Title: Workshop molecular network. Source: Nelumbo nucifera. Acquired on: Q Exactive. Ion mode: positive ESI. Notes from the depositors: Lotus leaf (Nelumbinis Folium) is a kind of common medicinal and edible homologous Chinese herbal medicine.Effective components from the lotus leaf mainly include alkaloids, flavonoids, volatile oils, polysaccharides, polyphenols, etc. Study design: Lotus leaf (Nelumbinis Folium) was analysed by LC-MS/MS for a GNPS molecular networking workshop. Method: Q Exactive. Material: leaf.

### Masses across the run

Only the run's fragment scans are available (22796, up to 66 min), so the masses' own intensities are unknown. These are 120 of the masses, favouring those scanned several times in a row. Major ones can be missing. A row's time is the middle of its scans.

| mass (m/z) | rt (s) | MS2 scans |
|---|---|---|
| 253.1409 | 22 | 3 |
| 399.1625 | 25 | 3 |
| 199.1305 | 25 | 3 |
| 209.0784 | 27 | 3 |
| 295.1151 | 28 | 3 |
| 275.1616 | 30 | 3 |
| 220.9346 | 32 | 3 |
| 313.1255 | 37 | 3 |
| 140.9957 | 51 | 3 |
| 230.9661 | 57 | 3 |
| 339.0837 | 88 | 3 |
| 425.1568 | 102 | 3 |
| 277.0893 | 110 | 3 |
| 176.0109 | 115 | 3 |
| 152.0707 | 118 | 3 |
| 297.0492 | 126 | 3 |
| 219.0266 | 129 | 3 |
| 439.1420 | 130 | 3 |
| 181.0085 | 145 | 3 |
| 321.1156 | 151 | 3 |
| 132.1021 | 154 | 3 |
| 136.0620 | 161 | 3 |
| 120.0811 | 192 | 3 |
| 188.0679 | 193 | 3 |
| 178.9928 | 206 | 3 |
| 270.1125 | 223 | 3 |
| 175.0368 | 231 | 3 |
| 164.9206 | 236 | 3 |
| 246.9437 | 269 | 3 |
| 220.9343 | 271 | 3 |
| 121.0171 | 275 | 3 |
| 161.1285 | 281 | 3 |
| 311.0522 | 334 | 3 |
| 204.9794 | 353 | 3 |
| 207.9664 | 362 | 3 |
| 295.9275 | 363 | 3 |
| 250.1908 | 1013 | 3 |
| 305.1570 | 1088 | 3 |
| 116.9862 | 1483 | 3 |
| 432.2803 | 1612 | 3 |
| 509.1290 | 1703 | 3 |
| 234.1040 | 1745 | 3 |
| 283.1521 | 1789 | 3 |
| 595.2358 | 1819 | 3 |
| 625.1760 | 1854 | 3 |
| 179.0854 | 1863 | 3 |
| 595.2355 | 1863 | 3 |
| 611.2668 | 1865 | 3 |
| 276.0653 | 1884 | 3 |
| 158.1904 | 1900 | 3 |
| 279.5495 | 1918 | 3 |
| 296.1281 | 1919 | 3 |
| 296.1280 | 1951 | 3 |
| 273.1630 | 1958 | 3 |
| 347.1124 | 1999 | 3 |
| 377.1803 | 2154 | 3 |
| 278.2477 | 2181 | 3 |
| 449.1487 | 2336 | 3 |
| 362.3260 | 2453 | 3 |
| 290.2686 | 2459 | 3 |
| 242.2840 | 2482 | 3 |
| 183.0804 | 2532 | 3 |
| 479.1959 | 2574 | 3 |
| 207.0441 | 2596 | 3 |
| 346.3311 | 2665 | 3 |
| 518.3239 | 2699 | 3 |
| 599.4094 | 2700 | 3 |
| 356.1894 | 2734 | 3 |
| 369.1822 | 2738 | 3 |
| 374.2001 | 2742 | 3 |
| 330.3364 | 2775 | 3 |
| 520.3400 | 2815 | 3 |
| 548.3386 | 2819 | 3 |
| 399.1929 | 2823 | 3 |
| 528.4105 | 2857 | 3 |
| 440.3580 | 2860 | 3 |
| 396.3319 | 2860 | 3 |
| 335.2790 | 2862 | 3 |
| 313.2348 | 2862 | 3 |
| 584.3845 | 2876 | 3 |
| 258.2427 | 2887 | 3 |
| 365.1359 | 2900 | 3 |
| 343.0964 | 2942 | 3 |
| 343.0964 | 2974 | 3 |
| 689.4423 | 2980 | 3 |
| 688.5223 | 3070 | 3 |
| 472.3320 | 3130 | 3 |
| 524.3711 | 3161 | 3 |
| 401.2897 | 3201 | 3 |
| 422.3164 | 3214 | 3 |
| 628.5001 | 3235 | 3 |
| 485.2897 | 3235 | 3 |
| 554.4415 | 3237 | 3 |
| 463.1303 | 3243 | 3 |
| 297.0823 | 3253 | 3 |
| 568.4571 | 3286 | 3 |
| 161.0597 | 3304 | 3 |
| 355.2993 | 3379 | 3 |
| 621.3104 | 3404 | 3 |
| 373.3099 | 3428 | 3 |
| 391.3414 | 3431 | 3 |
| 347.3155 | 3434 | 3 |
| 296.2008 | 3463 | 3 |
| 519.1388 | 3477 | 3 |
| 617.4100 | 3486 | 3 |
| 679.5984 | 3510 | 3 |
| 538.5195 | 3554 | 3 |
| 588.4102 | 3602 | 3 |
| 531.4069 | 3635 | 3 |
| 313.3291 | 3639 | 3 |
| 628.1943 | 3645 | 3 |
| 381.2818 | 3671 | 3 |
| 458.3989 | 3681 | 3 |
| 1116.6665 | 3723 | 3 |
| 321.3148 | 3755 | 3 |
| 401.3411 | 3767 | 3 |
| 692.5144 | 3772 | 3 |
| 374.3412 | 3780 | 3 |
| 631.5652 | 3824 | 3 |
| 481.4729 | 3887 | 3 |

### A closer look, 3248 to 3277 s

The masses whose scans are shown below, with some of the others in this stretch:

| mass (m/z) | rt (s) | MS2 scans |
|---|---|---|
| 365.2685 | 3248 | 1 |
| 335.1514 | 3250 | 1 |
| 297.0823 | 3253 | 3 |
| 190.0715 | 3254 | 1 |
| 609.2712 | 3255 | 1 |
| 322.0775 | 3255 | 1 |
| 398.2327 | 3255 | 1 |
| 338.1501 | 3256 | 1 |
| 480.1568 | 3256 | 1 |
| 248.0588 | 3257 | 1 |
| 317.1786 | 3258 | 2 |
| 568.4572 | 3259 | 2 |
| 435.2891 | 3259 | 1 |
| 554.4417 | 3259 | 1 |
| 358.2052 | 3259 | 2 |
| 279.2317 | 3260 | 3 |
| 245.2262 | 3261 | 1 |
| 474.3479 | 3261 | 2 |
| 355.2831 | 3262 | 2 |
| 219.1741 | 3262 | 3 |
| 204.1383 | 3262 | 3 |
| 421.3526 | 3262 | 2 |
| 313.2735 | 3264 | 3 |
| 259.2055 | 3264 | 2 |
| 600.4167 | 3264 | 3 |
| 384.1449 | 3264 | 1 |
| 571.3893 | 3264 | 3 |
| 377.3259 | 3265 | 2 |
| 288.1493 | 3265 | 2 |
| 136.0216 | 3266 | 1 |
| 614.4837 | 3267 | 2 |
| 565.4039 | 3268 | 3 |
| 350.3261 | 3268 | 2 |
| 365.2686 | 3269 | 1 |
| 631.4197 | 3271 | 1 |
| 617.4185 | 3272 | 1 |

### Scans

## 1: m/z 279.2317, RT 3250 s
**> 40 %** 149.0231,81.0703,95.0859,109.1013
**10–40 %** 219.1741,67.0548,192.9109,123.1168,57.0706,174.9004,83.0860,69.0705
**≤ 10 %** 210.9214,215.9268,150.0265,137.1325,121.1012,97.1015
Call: Composition C18H31O2+; not identified further. Class: Fatty Acyls.
Peak formulas, by exact mass:
- 57.0706 = C4H9+
- 67.0548 = C5H7+
- 69.0705 = C5H9+
- 81.0703 = C6H9+
- 83.0860 = C6H11+
- 95.0859 = C7H11+
- 97.1015 = C7H13+
- 109.1013 = C8H13+
- 121.1012 = C9H13+
- 123.1168 = C9H15+
- 137.1325 = C10H17+
- 219.1741 = C15H23O+ loss of C3H8O

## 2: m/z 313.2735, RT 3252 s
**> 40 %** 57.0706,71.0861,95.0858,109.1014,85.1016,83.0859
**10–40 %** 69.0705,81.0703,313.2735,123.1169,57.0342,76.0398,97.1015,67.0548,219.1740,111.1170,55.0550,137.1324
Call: Likely the lipid MG 16:0 (C19H38O4, [M+H-H2O]+).
Peak formulas, by exact mass:
- 55.0550 = C4H7+
- 57.0342 = C3H5O+
- 57.0706 = C4H9+
- 67.0548 = C5H7+
- 69.0705 = C5H9+
- 71.0861 = C5H11+
- 81.0703 = C6H9+
- 83.0859 = C6H11+
- 85.1016 = C6H13+
- 95.0858 = C7H11+
- 97.1015 = C7H13+
- 109.1014 = C8H13+
- 111.1170 = C8H15+
- 123.1169 = C9H15+
- 137.1324 = C10H17+
- 313.2735 = C19H37O3+ (precursor)

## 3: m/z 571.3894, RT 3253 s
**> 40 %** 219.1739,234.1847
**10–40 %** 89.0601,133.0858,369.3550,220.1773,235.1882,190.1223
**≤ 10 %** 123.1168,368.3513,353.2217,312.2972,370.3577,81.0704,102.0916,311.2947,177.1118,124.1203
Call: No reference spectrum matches. No formula scored well. Low-mass fragments fit 133.0858 C6H13O3+, 123.1168 C9H15+, 89.0601 C4H9O2+. Possible markers: 133.0858 (polyethylene glycol unit), 89.0601 (polyethylene glycol unit).

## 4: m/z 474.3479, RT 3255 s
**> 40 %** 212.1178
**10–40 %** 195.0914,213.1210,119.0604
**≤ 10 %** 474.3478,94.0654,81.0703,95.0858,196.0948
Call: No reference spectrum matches. No formula scored well. Low-mass fragments fit 119.0604 C7H7N2+, 94.0654 C6H8N+.

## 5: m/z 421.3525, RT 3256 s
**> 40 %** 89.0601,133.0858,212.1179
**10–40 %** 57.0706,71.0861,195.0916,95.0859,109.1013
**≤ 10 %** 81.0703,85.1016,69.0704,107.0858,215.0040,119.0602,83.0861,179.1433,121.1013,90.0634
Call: Likely formula C23H48O6 ([M+H]+, ion C23H49O6+). Class: Organooxygen compounds.
Candidates for C23H48O6 [M+H]+, with the chance of each:
- 2-[2-[2-[2-(2-tridecoxyethoxy)ethoxy]ethoxy]ethoxy]ethanol, CCCCCCCCCCCCCOCCOCCOCCOCCOCCO (0.33)
- CCCCCCCC(CCCCC)OCCOCCOCCOCCOCCO (0.07)
- CCCCCCCCC(CCCC)OCCOCCOCCOCCOCCO (0.05)
- something else (0.55)
Peak formulas, by exact mass:
- 57.0706 = C4H9+
- 69.0704 = C5H9+
- 71.0861 = C5H11+
- 81.0703 = C6H9+
- 83.0861 = C6H11+
- 85.1016 = C6H13+
- 95.0859 = C7H11+
- 107.0858 = C8H11+
- 109.1013 = C8H13+
- 121.1013 = C9H13+
- 179.1433 = C12H19O+

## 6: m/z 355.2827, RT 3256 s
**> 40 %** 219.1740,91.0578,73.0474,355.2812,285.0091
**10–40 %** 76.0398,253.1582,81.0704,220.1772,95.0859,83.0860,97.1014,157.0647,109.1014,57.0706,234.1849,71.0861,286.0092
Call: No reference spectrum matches. No formula scored well. Low-mass fragments fit 109.1014 C8H13+, 97.1014 C7H13+, 95.0859 C7H11+, 83.0860 C6H11+, 81.0704 C6H9+, 76.0398 C2H6NO2+, 71.0861 C5H11+.

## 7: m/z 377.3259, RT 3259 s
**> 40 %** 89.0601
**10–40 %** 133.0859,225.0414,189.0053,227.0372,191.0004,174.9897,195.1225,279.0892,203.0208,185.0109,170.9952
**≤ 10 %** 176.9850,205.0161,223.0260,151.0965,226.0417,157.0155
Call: Likely formula C21H44O5 ([M+H]+, ion C21H45O5+). Much of the strong signal is not assigned to this ion.

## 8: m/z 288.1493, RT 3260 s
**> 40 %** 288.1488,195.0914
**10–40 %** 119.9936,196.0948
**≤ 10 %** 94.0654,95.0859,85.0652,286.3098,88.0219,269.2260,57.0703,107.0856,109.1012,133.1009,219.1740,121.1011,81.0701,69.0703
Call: [M+H]+ of C19H17N3; a weak lead is Triphenylguanidine, c1ccc(N=C(Nc2ccccc2)Nc2ccccc2)cc1 or something close to it.
Candidates for C19H17N3 [M+H]+, with the chance of each:
- Triphenylguanidine, c1ccc(N=C(Nc2ccccc2)Nc2ccccc2)cc1 (0.24)
- C.I. Basic Red 9, N=C1C=CC(=C(c2ccc(N)cc2)c2ccc(N)cc2)C=C1 (0.07)
- N=C1C=CC(=C(c2cccc(N)c2)c2cccc(N)c2)C=C1 (0.05)
- something else (0.64)
Peak formulas, by exact mass:
- 57.0703 = C4H9+
- 94.0654 = C6H8N+
- 95.0859 = C7H11+
- 195.0914 = C13H11N2+ loss of C6H7N
- 288.1488 = C19H18N3+ (precursor)

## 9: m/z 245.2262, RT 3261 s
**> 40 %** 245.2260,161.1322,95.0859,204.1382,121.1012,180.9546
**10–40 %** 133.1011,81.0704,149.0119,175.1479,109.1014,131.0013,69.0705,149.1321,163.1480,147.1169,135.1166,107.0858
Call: Composition C18H29+; not identified further.
Candidates for C18H30O [M+H-H2O]+, with the chance of each:
- octadeca-7,9,12,15-tetraen-6-ol, CCC=CCC=CCC=CC=CC(O)CCCCC (0.44)
- octadeca-3,6,10,12-tetraen-9-ol, CCC=CCC=CCC(O)C=CC=CCCCCC (0.06)
- octadeca-4,6,9,12-tetraen-3-ol, CCCCCC=CCC=CCC=CC=CC(O)CC (0.04)
- something else (0.46)
Peak formulas, by exact mass:
- 69.0705 = C5H9+
- 81.0704 = C6H9+
- 95.0859 = C7H11+
- 107.0858 = C8H11+
- 109.1014 = C8H13+
- 121.1012 = C9H13+
- 133.1011 = C10H13+
- 135.1166 = C10H15+
- 147.1169 = C11H15+ loss of C7H14
- 149.1321 = C11H17+ loss of C7H12
- 161.1322 = C12H17+ loss of C6H12
- 163.1480 = C12H19+ loss of C6H10
- 175.1479 = C13H19+ loss of C5H10
- 245.2260 = C18H29+ (precursor)

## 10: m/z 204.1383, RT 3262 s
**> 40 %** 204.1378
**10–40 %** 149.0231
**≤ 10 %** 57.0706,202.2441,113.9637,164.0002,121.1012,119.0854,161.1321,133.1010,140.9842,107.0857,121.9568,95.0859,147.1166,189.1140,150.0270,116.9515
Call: Best ion formula, uncertain: C13H18NO+.

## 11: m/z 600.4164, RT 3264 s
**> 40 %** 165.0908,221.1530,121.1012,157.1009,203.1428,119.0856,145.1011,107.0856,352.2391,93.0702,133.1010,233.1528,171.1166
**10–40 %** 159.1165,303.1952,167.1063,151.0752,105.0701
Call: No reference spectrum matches. No formula scored well. Low-mass fragments fit 171.1166 C13H15+, 157.1009 C12H13+, 145.1011 C11H13+, 133.1010 C10H13+, 121.1012 C9H13+, 119.0856 C9H11+, 107.0856 C8H11+, 105.0701 C8H9+, 93.0702 C7H9+.

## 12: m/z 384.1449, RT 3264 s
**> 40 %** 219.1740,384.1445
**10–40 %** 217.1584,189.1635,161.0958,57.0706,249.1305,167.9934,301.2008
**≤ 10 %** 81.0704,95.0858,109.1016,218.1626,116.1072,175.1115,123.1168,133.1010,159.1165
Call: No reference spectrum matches. Candidate ion formulas, none certain: C22H26NOS2+ 0.26; C19H24ClN3NaO2+ 0.12. Low-mass fragments fit 161.0958 C11H13O+, 159.1165 C12H15+, 133.1010 C10H13+, 123.1168 C9H15+, 116.1072 C6H14NO+, 109.1016 C8H13+, 95.0858 C7H11+, 81.0704 C6H9+.

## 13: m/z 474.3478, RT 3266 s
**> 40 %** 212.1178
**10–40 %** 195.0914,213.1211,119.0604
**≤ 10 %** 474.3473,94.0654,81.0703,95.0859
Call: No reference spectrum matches. No formula scored well. Low-mass fragments fit 119.0604 C7H7N2+, 94.0654 C6H8N+.

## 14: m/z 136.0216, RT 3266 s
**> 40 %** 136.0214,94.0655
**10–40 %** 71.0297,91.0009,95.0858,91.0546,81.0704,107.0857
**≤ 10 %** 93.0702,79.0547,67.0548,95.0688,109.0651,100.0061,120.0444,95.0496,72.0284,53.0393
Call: Best ion formula, uncertain: C7H6NS+. This spectrum alone may not be enough to confirm it. Much of the strong signal is not assigned to this ion.

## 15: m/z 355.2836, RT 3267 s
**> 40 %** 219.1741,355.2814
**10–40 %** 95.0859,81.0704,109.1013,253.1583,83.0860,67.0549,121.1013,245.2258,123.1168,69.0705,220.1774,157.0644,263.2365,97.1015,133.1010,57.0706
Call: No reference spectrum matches. Candidate ion formulas, none certain: C21H39O4+ 0.91. Top candidate: [M+H]+ of C21H38O4. Assuming C21H39O4+: peaks explained: 263.2365 C18H31O+, 245.2258 C18H29+, 133.1010 C10H13+, 123.1168 C9H15+, 121.1013 C9H13+, 109.1013 C8H13+, 97.1015 C7H13+, 95.0859 C7H11+, 83.0860 C6H11+, 81.0704 C6H9+, 69.0705 C5H9+, 67.0549 C5H7+, 57.0706 C4H9+.

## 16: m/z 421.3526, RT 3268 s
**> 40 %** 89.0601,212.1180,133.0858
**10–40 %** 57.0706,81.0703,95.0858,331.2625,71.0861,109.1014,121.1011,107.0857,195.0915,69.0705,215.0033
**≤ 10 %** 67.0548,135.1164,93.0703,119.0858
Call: Likely formula C23H48O6 ([M+H]+, ion C23H49O6+). A better scan would help confirm this.
Candidates for C23H48O6 [M+H]+, with the chance of each:
- 2-[2-[2-[2-(2-tridecoxyethoxy)ethoxy]ethoxy]ethoxy]ethanol, CCCCCCCCCCCCCOCCOCCOCCOCCOCCO (0.24)
- CCCCCCCC(CCCCC)OCCOCCOCCOCCOCCO (0.05)
- CCCCCCCCC(CCCC)OCCOCCOCCOCCOCCO (0.04)
- something else (0.67)
Peak formulas, by exact mass:
- 57.0706 = C4H9+
- 67.0548 = C5H7+
- 69.0705 = C5H9+
- 71.0861 = C5H11+
- 81.0703 = C6H9+
- 93.0703 = C7H9+
- 95.0858 = C7H11+
- 107.0857 = C8H11+
- 109.1014 = C8H13+
- 119.0858 = C9H11+
- 121.1011 = C9H13+
- 135.1164 = C10H15+

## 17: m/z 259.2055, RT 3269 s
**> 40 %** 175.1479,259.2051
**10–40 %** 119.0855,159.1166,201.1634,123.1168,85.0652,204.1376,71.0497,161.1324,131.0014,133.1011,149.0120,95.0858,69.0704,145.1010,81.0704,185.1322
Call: Composition C18H27O+; not identified further. Class: Prenol lipids.
Peak formulas, by exact mass:
- 69.0704 = C5H9+
- 71.0497 = C4H7O+
- 81.0704 = C6H9+
- 85.0652 = C5H9O+
- 95.0858 = C7H11+
- 119.0855 = C9H11+
- 123.1168 = C9H15+
- 133.1011 = C10H13+
- 145.1010 = C11H13+
- 159.1166 = C12H15+
- 161.1324 = C12H17+ loss of C6H10O
- 175.1479 = C13H19+ loss of C5H8O
- 185.1322 = C14H17+ loss of C4H10O
- 201.1634 = C15H21+ loss of C3H6O
- 259.2051 = C18H27O+ (precursor)

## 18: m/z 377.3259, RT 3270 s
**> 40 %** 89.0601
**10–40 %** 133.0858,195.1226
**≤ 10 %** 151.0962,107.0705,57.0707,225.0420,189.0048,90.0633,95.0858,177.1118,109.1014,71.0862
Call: [M+H]+ of C21H44O5; a weak lead is 2-[2-[2-(2-tridecoxyethoxy)ethoxy]ethoxy]ethanol, CCCCCCCCCCCCCOCCOCCOCCOCCO or something close to it. Class: Organooxygen compounds.
Candidates for C21H44O5 [M+H]+, with the chance of each:
- 2-[2-[2-(2-tridecoxyethoxy)ethoxy]ethoxy]ethanol, CCCCCCCCCCCCCOCCOCCOCCOCCO (0.35)
- something else (0.65)
Peak formulas, by exact mass:
- 57.0707 = C4H9+
- 107.0705 = C4H11O3+
- 151.0962 = C6H15O4+
- 195.1226 = C8H19O5+

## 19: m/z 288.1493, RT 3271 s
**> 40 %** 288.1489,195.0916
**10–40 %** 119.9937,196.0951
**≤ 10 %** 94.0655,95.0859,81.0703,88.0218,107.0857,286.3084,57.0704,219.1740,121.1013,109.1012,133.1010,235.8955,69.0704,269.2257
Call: [M+H]+ of C19H17N3; a weak lead is Triphenylguanidine, c1ccc(N=C(Nc2ccccc2)Nc2ccccc2)cc1 or something close to it.
Candidates for C19H17N3 [M+H]+, with the chance of each:
- Triphenylguanidine, c1ccc(N=C(Nc2ccccc2)Nc2ccccc2)cc1 (0.12)
- C.I. Basic Red 9, N=C1C=CC(=C(c2ccc(N)cc2)c2ccc(N)cc2)C=C1 (0.06)
- something else (0.82)
Peak formulas, by exact mass:
- 57.0704 = C4H9+
- 81.0703 = C6H9+
- 94.0655 = C6H8N+
- 95.0859 = C7H11+
- 107.0857 = C8H11+
- 195.0916 = C13H11N2+ loss of C6H7N
- 288.1489 = C19H18N3+ (precursor)

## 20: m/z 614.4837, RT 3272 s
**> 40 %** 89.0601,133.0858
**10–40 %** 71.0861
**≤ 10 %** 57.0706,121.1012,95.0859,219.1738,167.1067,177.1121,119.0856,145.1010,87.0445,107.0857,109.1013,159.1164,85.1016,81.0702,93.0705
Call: Likely formula C31H64O10 ([M+NH4]+, ion C31H68NO10+). Class: Organooxygen compounds.
Candidates for C31H64O10 [M+NH4]+, with the chance of each:
- CCCCCCCCCCCCCOCCOCCOCCOCCOCCOCCOCCOCCOCCO (0.20)
- something else (0.80)
Peak formulas, by exact mass:
- 57.0706 = C4H9+
- 71.0861 = C5H11+
- 81.0702 = C6H9+
- 85.1016 = C6H13+
- 87.0445 = C4H7O2+
- 89.0601 = C4H9O2+
- 93.0705 = C7H9+
- 95.0859 = C7H11+
- 107.0857 = C8H11+
- 109.1013 = C8H13+
- 119.0856 = C9H11+
- 121.1012 = C9H13+
- 133.0858 = C6H13O3+
- 145.1010 = C11H13+
- 159.1164 = C12H15+
- 167.1067 = C10H15O2+
- 177.1121 = C8H17O4+
- 219.1738 = C15H23O+

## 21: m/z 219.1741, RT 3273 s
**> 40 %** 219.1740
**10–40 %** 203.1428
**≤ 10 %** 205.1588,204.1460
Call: Likely formula C15H22O ([M+H]+, ion C15H23O+).
Peak formulas, by exact mass:
- 203.1428 = C14H19O+ loss of CH4
- 205.1588 = C14H21O+ loss of CH2
- 219.1740 = C15H23O+ (precursor)

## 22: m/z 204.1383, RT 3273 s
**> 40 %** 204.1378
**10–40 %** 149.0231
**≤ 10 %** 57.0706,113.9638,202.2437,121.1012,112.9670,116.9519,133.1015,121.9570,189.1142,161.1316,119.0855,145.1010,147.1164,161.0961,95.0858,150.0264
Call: Best ion formula, uncertain: C13H18NO+.

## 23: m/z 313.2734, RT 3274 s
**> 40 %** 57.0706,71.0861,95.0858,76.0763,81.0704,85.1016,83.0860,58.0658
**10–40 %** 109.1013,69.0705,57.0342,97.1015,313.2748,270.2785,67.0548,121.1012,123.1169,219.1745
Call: Composition C19H37O3+; not identified further. May be an in-source fragment.
Peak formulas, by exact mass:
- 57.0342 = C3H5O+
- 57.0706 = C4H9+
- 67.0548 = C5H7+
- 69.0705 = C5H9+
- 71.0861 = C5H11+
- 81.0704 = C6H9+
- 83.0860 = C6H11+
- 85.1016 = C6H13+
- 95.0858 = C7H11+
- 97.1015 = C7H13+
- 109.1013 = C8H13+
- 121.1012 = C9H13+
- 123.1169 = C9H15+
- 313.2748 = C19H37O3+ (precursor)

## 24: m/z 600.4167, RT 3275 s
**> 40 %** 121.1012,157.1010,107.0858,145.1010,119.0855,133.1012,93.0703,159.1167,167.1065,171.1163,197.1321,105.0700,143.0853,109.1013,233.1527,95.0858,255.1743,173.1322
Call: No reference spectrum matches. No formula scored well. Low-mass fragments fit 173.1322 C13H17+, 159.1167 C12H15+, 157.1010 C12H13+, 145.1010 C11H13+, 143.0853 C11H11+, 133.1012 C10H13+, 121.1012 C9H13+, 119.0855 C9H11+, 109.1013 C8H13+, 107.0858 C8H11+, 105.0700 C8H9+, 95.0858 C7H11+, 93.0703 C7H9+.

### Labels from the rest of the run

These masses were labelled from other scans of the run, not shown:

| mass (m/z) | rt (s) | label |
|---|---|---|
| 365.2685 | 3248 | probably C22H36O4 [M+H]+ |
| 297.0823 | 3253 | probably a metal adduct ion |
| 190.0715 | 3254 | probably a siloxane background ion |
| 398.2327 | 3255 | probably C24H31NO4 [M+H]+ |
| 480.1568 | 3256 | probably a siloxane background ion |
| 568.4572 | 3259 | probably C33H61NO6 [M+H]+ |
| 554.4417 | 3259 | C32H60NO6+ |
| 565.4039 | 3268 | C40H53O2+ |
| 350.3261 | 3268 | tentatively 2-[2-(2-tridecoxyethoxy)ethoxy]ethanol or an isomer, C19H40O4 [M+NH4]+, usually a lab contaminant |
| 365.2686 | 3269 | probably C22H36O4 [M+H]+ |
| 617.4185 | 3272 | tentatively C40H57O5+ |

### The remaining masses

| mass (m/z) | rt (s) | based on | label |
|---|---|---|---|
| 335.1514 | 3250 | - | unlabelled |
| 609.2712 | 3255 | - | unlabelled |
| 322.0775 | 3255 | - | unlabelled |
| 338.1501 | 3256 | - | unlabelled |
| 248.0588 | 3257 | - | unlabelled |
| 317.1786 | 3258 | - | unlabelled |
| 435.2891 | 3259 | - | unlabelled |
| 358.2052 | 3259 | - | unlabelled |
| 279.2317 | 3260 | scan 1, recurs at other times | C18H31O2+ (perhaps background, or a peak's tail) |
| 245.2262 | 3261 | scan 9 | C18H29+ |
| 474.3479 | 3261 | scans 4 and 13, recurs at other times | unlabelled (perhaps background, or a peak's tail) |
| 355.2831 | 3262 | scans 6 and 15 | unlabelled |
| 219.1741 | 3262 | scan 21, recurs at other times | probably C15H22O [M+H]+ (perhaps background, or a peak's tail) |
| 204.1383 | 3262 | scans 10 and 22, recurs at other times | tentatively C13H18NO+ (perhaps background, or a peak's tail) |
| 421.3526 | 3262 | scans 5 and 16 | probably C23H48O6 [M+H]+ |
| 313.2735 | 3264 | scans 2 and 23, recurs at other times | likely MG 16:0, C19H38O4 [M+H-H2O]+ (perhaps background, or a peak's tail) |
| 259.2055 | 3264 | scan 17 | C18H27O+ |
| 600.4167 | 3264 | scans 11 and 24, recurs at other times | unlabelled (perhaps background, or a peak's tail) |
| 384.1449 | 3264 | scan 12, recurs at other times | unlabelled (perhaps background, or a peak's tail) |
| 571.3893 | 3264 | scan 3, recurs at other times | unlabelled (perhaps background, or a peak's tail) |
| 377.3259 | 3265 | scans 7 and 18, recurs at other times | tentatively 2-[2-[2-(2-tridecoxyethoxy)ethoxy]ethoxy]ethanol or an isomer, C21H44O5 [M+H]+, usually a lab contaminant (perhaps background, or a peak's tail) |
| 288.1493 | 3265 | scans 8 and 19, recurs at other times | tentatively Triphenylguanidine or an isomer, C19H17N3 [M+H]+, usually a lab contaminant (perhaps background, or a peak's tail) |
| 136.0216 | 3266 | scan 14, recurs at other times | tentatively C7H6NS+ (the spectrum may be mixed) (perhaps background, or a peak's tail) |
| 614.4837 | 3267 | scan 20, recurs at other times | probably C31H64O10 [M+NH4]+ (perhaps background, or a peak's tail) |
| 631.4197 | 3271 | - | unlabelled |